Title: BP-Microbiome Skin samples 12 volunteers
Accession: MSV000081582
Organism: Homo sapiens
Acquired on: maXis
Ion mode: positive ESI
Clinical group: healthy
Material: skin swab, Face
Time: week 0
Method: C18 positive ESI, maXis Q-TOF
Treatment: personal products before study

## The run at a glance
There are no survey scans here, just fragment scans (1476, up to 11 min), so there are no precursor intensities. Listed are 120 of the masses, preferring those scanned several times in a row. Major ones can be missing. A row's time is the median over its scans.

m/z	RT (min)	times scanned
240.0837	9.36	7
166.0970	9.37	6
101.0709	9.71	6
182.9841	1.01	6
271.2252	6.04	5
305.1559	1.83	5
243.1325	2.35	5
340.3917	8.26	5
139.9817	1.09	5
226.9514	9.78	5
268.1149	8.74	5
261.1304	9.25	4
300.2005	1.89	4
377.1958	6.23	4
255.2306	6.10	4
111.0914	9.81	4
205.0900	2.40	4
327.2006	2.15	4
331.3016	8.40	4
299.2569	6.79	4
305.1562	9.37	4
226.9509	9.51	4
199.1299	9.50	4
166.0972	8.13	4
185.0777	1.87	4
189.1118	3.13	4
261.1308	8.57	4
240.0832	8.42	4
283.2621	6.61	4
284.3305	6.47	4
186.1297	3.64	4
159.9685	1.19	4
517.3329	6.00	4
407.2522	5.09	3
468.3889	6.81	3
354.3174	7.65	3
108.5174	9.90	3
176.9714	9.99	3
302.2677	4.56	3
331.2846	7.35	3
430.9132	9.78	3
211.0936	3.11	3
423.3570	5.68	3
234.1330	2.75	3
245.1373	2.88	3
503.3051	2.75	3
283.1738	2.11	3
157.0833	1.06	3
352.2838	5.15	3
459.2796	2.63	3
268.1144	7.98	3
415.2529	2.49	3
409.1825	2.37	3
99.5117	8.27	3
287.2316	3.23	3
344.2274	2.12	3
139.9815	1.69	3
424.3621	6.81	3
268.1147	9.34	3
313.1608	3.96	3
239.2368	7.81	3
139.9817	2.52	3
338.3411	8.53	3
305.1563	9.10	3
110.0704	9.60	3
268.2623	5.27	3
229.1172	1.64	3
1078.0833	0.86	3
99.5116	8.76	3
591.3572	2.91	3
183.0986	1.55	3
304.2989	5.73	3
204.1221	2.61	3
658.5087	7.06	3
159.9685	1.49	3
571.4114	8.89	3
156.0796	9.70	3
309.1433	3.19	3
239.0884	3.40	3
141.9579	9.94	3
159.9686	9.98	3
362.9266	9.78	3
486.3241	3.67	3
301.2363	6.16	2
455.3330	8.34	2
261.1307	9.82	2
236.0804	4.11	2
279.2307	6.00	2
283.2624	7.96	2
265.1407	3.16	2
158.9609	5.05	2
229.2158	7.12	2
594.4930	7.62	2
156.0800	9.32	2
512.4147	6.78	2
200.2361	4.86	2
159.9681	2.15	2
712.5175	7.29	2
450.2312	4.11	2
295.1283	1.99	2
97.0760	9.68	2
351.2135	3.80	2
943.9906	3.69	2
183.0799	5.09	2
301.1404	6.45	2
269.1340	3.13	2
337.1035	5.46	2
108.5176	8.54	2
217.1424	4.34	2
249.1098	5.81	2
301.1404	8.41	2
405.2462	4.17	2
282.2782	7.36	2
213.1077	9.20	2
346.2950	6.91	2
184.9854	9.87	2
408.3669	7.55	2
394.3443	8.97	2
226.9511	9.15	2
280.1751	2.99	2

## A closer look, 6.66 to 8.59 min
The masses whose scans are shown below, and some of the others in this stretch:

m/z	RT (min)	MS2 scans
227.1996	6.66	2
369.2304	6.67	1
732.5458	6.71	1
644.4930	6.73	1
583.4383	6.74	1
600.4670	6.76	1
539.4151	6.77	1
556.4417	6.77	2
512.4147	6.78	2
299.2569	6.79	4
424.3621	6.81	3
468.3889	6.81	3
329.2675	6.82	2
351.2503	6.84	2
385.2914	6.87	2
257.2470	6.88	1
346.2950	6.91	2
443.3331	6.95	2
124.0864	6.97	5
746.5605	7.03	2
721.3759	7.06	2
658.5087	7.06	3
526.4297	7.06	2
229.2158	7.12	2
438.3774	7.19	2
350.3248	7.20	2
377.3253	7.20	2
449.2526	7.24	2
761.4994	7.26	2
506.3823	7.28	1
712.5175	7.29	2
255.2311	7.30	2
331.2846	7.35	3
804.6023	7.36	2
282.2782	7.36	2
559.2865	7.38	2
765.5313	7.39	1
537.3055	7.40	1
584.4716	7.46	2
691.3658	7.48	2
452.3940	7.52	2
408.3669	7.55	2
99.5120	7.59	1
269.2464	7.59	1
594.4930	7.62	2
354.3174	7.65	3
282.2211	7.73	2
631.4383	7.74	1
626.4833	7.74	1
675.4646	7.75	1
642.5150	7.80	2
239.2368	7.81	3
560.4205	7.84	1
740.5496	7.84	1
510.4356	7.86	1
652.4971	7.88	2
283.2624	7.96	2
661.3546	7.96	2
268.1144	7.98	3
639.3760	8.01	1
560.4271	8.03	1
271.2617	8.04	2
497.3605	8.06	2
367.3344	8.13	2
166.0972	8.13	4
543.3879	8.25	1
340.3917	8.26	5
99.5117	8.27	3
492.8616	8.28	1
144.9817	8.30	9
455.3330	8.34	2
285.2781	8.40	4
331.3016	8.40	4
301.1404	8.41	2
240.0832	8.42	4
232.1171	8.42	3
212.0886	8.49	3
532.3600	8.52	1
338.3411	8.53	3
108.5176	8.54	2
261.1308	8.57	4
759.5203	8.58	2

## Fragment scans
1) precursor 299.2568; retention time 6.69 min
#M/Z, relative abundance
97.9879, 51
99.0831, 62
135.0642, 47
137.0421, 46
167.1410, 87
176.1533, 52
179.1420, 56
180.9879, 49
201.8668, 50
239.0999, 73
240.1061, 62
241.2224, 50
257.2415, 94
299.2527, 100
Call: Not annotated.

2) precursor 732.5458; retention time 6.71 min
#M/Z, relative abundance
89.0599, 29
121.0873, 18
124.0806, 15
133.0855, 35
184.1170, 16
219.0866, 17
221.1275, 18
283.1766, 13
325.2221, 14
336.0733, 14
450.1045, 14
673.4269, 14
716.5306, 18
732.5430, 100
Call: Best ion formula, uncertain: C36H78NO13+.

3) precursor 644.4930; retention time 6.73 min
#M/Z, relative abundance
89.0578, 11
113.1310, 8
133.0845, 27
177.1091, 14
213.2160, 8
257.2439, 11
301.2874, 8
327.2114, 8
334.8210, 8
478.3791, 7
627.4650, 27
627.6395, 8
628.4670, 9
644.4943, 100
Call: Best ion formula, uncertain: C32H70NO11+.

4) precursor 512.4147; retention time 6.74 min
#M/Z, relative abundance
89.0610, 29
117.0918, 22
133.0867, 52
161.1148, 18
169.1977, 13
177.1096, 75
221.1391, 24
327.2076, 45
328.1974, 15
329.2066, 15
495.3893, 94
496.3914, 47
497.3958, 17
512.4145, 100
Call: Best ion formula, uncertain: C26H58NO8+.

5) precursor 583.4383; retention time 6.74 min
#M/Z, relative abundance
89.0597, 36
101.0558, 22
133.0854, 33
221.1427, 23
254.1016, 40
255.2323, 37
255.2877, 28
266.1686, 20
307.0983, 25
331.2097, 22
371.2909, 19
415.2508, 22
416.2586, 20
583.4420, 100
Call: The ion is C30H63O10+. A better scan would help confirm this. Much of the strong signal is not assigned to this ion.

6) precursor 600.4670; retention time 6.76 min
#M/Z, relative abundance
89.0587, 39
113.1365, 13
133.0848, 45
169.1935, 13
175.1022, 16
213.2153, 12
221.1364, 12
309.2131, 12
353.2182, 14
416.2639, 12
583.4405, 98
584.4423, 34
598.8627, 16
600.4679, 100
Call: [M+NH4]+ of C30H62O10; a weak lead is Polidocanol, CCCCCCCCCCCCOCCOCCOCCOCCOCCOCCOCCOCCOCCO or something close to it. Estimated probability 0.62.
Peaks:
- 89.0587: C4H9O2+
- 133.0848: C6H13O3+
- 169.1935: C12H25+
- 221.1364: C10H21O5+
- 583.4405: C30H63O10+ loss of NH3
- 600.4679: precursor

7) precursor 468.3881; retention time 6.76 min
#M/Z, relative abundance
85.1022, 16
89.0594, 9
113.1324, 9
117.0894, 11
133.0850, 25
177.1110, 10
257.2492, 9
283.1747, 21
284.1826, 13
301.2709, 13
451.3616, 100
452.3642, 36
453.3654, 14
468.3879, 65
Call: [M+NH4]+ of C24H50O7; a weak lead is Hexaethylene glycol monododecyl ether, CCCCCCCCCCCCOCCOCCOCCOCCOCCOCCO or something close to it. Estimated probability 0.66. Class: Organooxygen compounds.
Peaks:
- 85.1022: C6H13+
- 113.1324: C8H17+
- 257.2492: C16H33O2+
- 283.1747: C12H27O7+ loss of C12H27N
- 451.3616: C24H51O7+ loss of NH3
- 468.3879: precursor

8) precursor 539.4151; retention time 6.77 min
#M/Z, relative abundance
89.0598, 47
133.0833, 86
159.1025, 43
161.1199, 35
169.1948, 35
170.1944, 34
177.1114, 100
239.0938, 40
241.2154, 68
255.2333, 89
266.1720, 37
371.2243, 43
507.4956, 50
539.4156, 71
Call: Best ion formula, uncertain: C28H59O9+. Much of the strong signal is not assigned to this ion.

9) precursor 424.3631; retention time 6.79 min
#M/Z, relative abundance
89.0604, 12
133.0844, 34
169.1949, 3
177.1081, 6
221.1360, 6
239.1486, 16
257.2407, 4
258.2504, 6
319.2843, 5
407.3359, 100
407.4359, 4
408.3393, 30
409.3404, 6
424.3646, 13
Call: [M+NH4]+ of C22H46O6; probably Laureth-5, CCCCCCCCCCCCOCCOCCOCCOCCOCCO or a near isomer. Estimated probability 0.78.
Peaks:
- 239.1486: C10H23O6+ loss of C12H27N
- 319.2843: C18H39O4+ loss of C4H11NO2
- 407.3359: C22H47O6+ loss of NH3
- 424.3646: precursor

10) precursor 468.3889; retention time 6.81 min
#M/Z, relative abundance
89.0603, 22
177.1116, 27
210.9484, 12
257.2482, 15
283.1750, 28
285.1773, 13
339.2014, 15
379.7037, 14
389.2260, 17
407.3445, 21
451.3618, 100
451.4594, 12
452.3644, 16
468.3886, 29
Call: Best ion formula, uncertain: C24H54NO7+. A better scan would help confirm this.

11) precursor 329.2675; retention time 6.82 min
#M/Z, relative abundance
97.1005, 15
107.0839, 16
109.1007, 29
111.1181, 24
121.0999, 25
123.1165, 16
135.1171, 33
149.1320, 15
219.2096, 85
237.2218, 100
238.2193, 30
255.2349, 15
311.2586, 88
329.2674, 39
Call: Probably MG 16:1, C19H36O4, as [M+H]+. Estimated probability 0.74.
Peaks:
- 97.1005: C7H13+
- 107.0839: C8H11+
- 109.1007: C8H13+
- 111.1181: C8H15+
- 121.0999: C9H13+
- 123.1165: C9H15+
- 135.1171: C10H15+
- 149.1320: C11H17+
- 219.2096: C16H27+
- 237.2218: C16H29O+ loss of C3H8O3
- 311.2586: C19H35O3+ loss of H2O
- 329.2674: precursor

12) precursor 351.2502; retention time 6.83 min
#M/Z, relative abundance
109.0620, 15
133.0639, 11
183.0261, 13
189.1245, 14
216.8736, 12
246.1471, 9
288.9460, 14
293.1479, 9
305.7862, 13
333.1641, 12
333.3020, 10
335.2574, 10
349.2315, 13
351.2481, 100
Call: Comes out with scan 11, and the two masses fit one molecule, C19H36O4, as [M+H]+ there and [M+Na]+ here. The ion is then C19H36NaO4+.

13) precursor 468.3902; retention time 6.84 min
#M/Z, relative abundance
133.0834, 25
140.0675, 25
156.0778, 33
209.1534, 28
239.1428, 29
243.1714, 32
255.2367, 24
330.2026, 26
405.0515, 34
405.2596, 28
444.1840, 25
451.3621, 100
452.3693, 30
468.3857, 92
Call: Best ion formula, uncertain: C24H54NO7+. A better scan would help confirm this. Much of the strong signal is not assigned to this ion.

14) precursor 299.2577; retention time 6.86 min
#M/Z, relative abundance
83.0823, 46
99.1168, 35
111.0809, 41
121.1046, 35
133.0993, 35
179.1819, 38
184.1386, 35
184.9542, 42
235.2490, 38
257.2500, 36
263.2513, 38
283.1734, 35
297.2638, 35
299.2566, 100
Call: Best ion formula, uncertain: C18H35O3+. Much of the strong signal is not assigned to this ion.

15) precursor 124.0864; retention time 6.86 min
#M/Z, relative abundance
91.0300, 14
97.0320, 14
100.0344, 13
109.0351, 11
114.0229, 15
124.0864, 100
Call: The ion is C6H10N3+. A better scan would help confirm this.

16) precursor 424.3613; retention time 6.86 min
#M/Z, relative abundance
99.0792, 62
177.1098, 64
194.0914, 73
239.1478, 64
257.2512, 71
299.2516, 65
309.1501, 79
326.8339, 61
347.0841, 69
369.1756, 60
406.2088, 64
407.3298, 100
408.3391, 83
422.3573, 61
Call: Best ion formula, uncertain: C22H50NO6+. A better scan would help confirm this. Much of the strong signal is not assigned to this ion.

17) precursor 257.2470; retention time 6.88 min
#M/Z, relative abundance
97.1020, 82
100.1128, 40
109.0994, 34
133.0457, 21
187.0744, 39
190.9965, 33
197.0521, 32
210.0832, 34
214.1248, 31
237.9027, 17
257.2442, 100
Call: Fragments with one fitting formula: 97.1020 C7H13+.

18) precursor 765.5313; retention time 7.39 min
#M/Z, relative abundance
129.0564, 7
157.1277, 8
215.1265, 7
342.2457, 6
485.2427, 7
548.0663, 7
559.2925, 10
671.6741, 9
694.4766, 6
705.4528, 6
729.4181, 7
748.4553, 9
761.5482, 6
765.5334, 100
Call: Best ion formula, uncertain: C38H78NaO13+. Another ion of the same compound would help confirm this.

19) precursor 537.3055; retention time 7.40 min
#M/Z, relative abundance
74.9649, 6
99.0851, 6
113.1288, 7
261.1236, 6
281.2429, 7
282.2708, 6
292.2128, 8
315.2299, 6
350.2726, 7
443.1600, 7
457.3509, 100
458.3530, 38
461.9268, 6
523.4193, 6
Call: Best ion formula, uncertain: C24H50NaO9S+. Another ion of the same compound would help confirm this. Estimated probability 0.51.
Peaks:
- 281.2429: C16H34NaO2+
- 457.3509: C24H50NaO6+ loss of SO3

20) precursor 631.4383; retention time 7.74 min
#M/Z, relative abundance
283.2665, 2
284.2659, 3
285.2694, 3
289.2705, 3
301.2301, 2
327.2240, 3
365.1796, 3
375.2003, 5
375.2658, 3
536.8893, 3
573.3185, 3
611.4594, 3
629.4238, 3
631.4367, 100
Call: Best ion formula, uncertain: C32H64NaO10+. Another ion of the same compound would help confirm this.

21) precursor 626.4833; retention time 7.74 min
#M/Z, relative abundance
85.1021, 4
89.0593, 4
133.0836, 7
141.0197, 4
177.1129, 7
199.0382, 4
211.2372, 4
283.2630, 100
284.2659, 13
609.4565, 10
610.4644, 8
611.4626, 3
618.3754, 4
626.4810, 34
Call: [M+NH4]+ of C32H64O10; a weak lead is CCCCCCCCCCCCCCCC(=O)OCCOCCOCCOCCOCCOCCOCCOCCO or something close to it. Estimated probability 0.67.
Peaks:
- 89.0593: C4H9O2+
- 177.1129: C8H17O4+
- 283.2630: C18H35O2+
- 609.4565: C32H65O10+ loss of NH3
- 626.4810: precursor

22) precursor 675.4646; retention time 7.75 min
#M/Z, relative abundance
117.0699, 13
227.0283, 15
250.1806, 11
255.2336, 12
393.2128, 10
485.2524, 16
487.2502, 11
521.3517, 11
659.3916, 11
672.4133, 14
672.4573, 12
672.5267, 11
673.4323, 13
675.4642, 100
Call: Best ion formula, uncertain: C34H68NaO11+. Another ion of the same compound would help confirm this.

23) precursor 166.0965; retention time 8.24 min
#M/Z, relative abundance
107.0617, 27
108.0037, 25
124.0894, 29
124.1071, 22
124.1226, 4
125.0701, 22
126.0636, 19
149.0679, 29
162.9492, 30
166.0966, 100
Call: Best ion formula, uncertain: C8H12N3O+. A better scan would help confirm this.

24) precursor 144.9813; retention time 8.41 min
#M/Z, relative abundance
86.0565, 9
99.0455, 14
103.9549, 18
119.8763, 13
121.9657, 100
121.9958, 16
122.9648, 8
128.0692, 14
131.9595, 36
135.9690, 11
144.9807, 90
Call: Probably not a sample metabolite as such: iron adduct ion, FeC3H7NO2+. Estimated probability 0.95.

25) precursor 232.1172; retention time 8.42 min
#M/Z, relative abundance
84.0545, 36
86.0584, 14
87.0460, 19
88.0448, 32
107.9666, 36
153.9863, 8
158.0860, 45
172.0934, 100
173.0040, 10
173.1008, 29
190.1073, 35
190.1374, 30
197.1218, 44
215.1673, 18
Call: The ion is C10H18NO5+. A better scan would help confirm this. Much of the strong signal is not assigned to this ion.

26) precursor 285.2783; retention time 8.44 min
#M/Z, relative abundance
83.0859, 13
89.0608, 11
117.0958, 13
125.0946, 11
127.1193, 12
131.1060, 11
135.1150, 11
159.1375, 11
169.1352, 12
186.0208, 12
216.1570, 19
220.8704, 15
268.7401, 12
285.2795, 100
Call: Best ion formula, uncertain: C18H37O2+.

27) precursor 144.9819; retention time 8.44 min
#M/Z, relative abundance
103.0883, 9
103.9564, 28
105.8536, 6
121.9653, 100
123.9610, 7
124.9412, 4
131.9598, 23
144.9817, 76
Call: Reads as inorganic or metal-containing ion. Estimated probability 0.80.

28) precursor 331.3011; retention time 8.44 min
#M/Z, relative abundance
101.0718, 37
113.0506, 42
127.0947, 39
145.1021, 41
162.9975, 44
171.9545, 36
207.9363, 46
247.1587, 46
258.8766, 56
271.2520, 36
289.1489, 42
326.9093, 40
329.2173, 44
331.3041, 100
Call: Fragments with one fitting formula: 145.1021 C11H13+, 101.0718 C4H9N2O+.

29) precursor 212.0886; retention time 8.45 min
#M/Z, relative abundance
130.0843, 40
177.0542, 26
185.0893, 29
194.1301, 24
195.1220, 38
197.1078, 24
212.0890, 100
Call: The ion is C8H15NNaO4+. Another ion of the same compound would help confirm this.

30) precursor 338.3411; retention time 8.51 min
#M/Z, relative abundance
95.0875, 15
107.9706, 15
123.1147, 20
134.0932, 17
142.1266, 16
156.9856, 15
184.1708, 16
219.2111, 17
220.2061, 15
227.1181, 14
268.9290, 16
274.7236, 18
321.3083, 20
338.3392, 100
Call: The ion is C22H44NO+. A better scan would help confirm this. Much of the strong signal is not assigned to this ion.

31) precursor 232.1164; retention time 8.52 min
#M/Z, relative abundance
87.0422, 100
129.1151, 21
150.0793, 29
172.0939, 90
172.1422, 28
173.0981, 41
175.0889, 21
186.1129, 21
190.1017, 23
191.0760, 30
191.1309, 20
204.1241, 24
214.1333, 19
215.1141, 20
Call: The ion is C10H18NO5+. A better scan would help confirm this. Much of the strong signal is not assigned to this ion.

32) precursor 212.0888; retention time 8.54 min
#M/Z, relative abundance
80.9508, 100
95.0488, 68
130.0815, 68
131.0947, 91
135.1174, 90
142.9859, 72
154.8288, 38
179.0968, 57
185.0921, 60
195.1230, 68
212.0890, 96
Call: Best ion formula, uncertain: C8H15NNaO4+. Another ion of the same compound would help confirm this.

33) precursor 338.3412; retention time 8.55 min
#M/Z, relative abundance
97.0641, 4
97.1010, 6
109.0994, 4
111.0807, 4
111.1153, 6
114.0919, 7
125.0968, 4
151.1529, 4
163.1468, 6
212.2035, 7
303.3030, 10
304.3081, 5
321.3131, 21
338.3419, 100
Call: Probably FA 22:1 amide, C22H43NO, as [M+H]+. Estimated probability 0.74.
Peaks:
- 97.0641: C6H9O+
- 97.1010: C7H13+
- 111.0807: C7H11O+
- 111.1153: C8H15+
- 114.0919: C6H12NO+
- 125.0968: C8H13O+
- 163.1468: C12H19+
- 303.3030: C22H39+ loss of H2O + NH3
- 321.3131: C22H41O+ loss of NH3
- 338.3419: precursor

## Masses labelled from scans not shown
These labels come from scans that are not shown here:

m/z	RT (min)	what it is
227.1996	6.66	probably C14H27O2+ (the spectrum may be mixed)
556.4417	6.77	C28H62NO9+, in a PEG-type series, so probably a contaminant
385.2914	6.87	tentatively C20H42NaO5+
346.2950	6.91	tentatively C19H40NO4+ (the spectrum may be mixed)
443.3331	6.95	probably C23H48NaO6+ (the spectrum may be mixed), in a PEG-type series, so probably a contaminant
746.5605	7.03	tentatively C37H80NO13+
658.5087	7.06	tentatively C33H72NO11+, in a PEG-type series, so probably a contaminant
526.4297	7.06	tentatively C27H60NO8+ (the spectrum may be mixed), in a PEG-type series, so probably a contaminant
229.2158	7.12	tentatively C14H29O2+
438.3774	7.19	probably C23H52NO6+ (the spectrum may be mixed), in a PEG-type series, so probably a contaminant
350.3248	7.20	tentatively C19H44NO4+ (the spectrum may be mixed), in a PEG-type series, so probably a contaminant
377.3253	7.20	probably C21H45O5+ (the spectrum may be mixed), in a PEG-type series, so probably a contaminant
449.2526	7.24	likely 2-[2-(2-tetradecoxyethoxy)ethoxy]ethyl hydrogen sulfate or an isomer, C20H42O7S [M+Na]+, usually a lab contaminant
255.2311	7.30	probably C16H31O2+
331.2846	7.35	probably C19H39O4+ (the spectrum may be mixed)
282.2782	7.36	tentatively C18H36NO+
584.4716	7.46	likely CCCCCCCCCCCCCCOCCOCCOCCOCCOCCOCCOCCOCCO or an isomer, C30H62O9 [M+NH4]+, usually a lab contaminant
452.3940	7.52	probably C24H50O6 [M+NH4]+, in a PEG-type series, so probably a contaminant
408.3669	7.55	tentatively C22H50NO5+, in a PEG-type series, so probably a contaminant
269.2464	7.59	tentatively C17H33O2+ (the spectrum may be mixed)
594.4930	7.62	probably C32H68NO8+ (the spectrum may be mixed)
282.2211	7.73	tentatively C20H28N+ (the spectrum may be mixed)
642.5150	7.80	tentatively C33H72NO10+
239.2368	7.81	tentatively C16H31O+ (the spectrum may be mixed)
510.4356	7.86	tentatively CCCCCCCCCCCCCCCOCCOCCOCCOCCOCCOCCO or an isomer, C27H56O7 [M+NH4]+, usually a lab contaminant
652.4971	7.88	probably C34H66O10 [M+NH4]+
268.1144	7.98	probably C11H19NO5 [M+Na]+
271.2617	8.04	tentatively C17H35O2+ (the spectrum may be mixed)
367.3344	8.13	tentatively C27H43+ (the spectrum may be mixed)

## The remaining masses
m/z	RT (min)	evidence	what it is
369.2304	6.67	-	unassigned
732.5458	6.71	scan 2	tentatively C36H78NO13+
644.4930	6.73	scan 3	tentatively C32H70NO11+, in a PEG-type series, so probably a contaminant
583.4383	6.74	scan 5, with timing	probably [M+H]+ of the molecule that gives 600.4670 (tentatively Polidocanol or an isomer), usually a lab contaminant
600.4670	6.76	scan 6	tentatively Polidocanol or an isomer, C30H62O10 [M+NH4]+, usually a lab contaminant
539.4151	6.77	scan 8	tentatively C28H59O9+ (the spectrum may be mixed)
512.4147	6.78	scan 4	tentatively C26H58NO8+, in a PEG-type series, so probably a contaminant
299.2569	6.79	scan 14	tentatively C18H35O3+ (the spectrum may be mixed)
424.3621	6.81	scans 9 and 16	likely Laureth-5 or an isomer, C22H46O6 [M+NH4]+, usually a lab contaminant
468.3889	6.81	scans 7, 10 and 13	tentatively Hexaethylene glycol monododecyl ether or an isomer, C24H50O7 [M+NH4]+, usually a lab contaminant
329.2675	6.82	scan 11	likely MG 16:1, C19H36O4 [M+H]+
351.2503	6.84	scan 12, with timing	probably [M+Na]+ of the molecule that gives 329.2675 (likely MG 16:1)
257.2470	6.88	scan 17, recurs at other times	unassigned (perhaps background, or a peak's tail)
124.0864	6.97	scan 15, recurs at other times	probably C6H10N3+ (perhaps background, or a peak's tail)
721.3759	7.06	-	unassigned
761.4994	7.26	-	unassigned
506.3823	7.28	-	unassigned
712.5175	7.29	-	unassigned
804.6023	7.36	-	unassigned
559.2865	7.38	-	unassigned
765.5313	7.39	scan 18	tentatively C38H78NaO13+
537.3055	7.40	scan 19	tentatively C24H50NaO9S+
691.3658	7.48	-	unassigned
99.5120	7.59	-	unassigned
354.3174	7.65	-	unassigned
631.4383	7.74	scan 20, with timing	probably [M+Na]+ of the molecule that gives 626.4833 (C32H64O10), usually a lab contaminant
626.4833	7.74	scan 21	tentatively CCCCCCCCCCCCCCCC(=O)OCCOCCOCCOCCOCCOCCOCCOCCO or an isomer, C32H64O10 [M+NH4]+, usually a lab contaminant
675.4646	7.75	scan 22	tentatively C34H68NaO11+
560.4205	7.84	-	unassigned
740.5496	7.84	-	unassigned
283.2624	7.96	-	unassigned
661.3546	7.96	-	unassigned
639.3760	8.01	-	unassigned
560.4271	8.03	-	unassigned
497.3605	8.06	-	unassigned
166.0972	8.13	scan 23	tentatively C8H12N3O+
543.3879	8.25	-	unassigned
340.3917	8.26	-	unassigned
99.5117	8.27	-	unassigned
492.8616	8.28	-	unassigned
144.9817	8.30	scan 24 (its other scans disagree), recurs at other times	probably an iron adduct ion (perhaps background, or a peak's tail)
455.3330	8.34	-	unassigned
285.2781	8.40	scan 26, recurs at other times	tentatively C18H37O2+ (perhaps background, or a peak's tail)
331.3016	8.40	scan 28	unassigned
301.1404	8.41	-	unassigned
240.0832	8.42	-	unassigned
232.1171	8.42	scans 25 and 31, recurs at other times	probably C10H18NO5+ (the spectrum may be mixed) (perhaps background, or a peak's tail)
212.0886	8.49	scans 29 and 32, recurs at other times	probably C8H15NNaO4+ (perhaps background, or a peak's tail)
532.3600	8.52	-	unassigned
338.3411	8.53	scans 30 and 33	likely FA 22:1 amide, C22H43NO [M+H]+, usually a lab contaminant
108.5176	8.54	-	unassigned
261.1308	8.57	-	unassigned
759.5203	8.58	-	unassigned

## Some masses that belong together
- At 6.76 min, 2 masses probably come from one molecule, tentatively Polidocanol or an isomer (C30H62O10), usually a lab contaminant: 600.4670 [M+NH4]+ and 583.4383 [M+H]+.
- At 6.82 min, 2 masses probably come from one molecule, likely MG 16:1 (C19H36O4): 329.2675 [M+H]+ and 351.2503 [M+Na]+.
- At 7.74 min, 2 masses probably come from one molecule, tentatively CCCCCCCCCCCCCCCC(=O)OCCOCCOCCOCCOCCOCCOCCOCCO or an isomer (C32H64O10), usually a lab contaminant: 626.4833 [M+NH4]+ and 631.4383 [M+Na]+.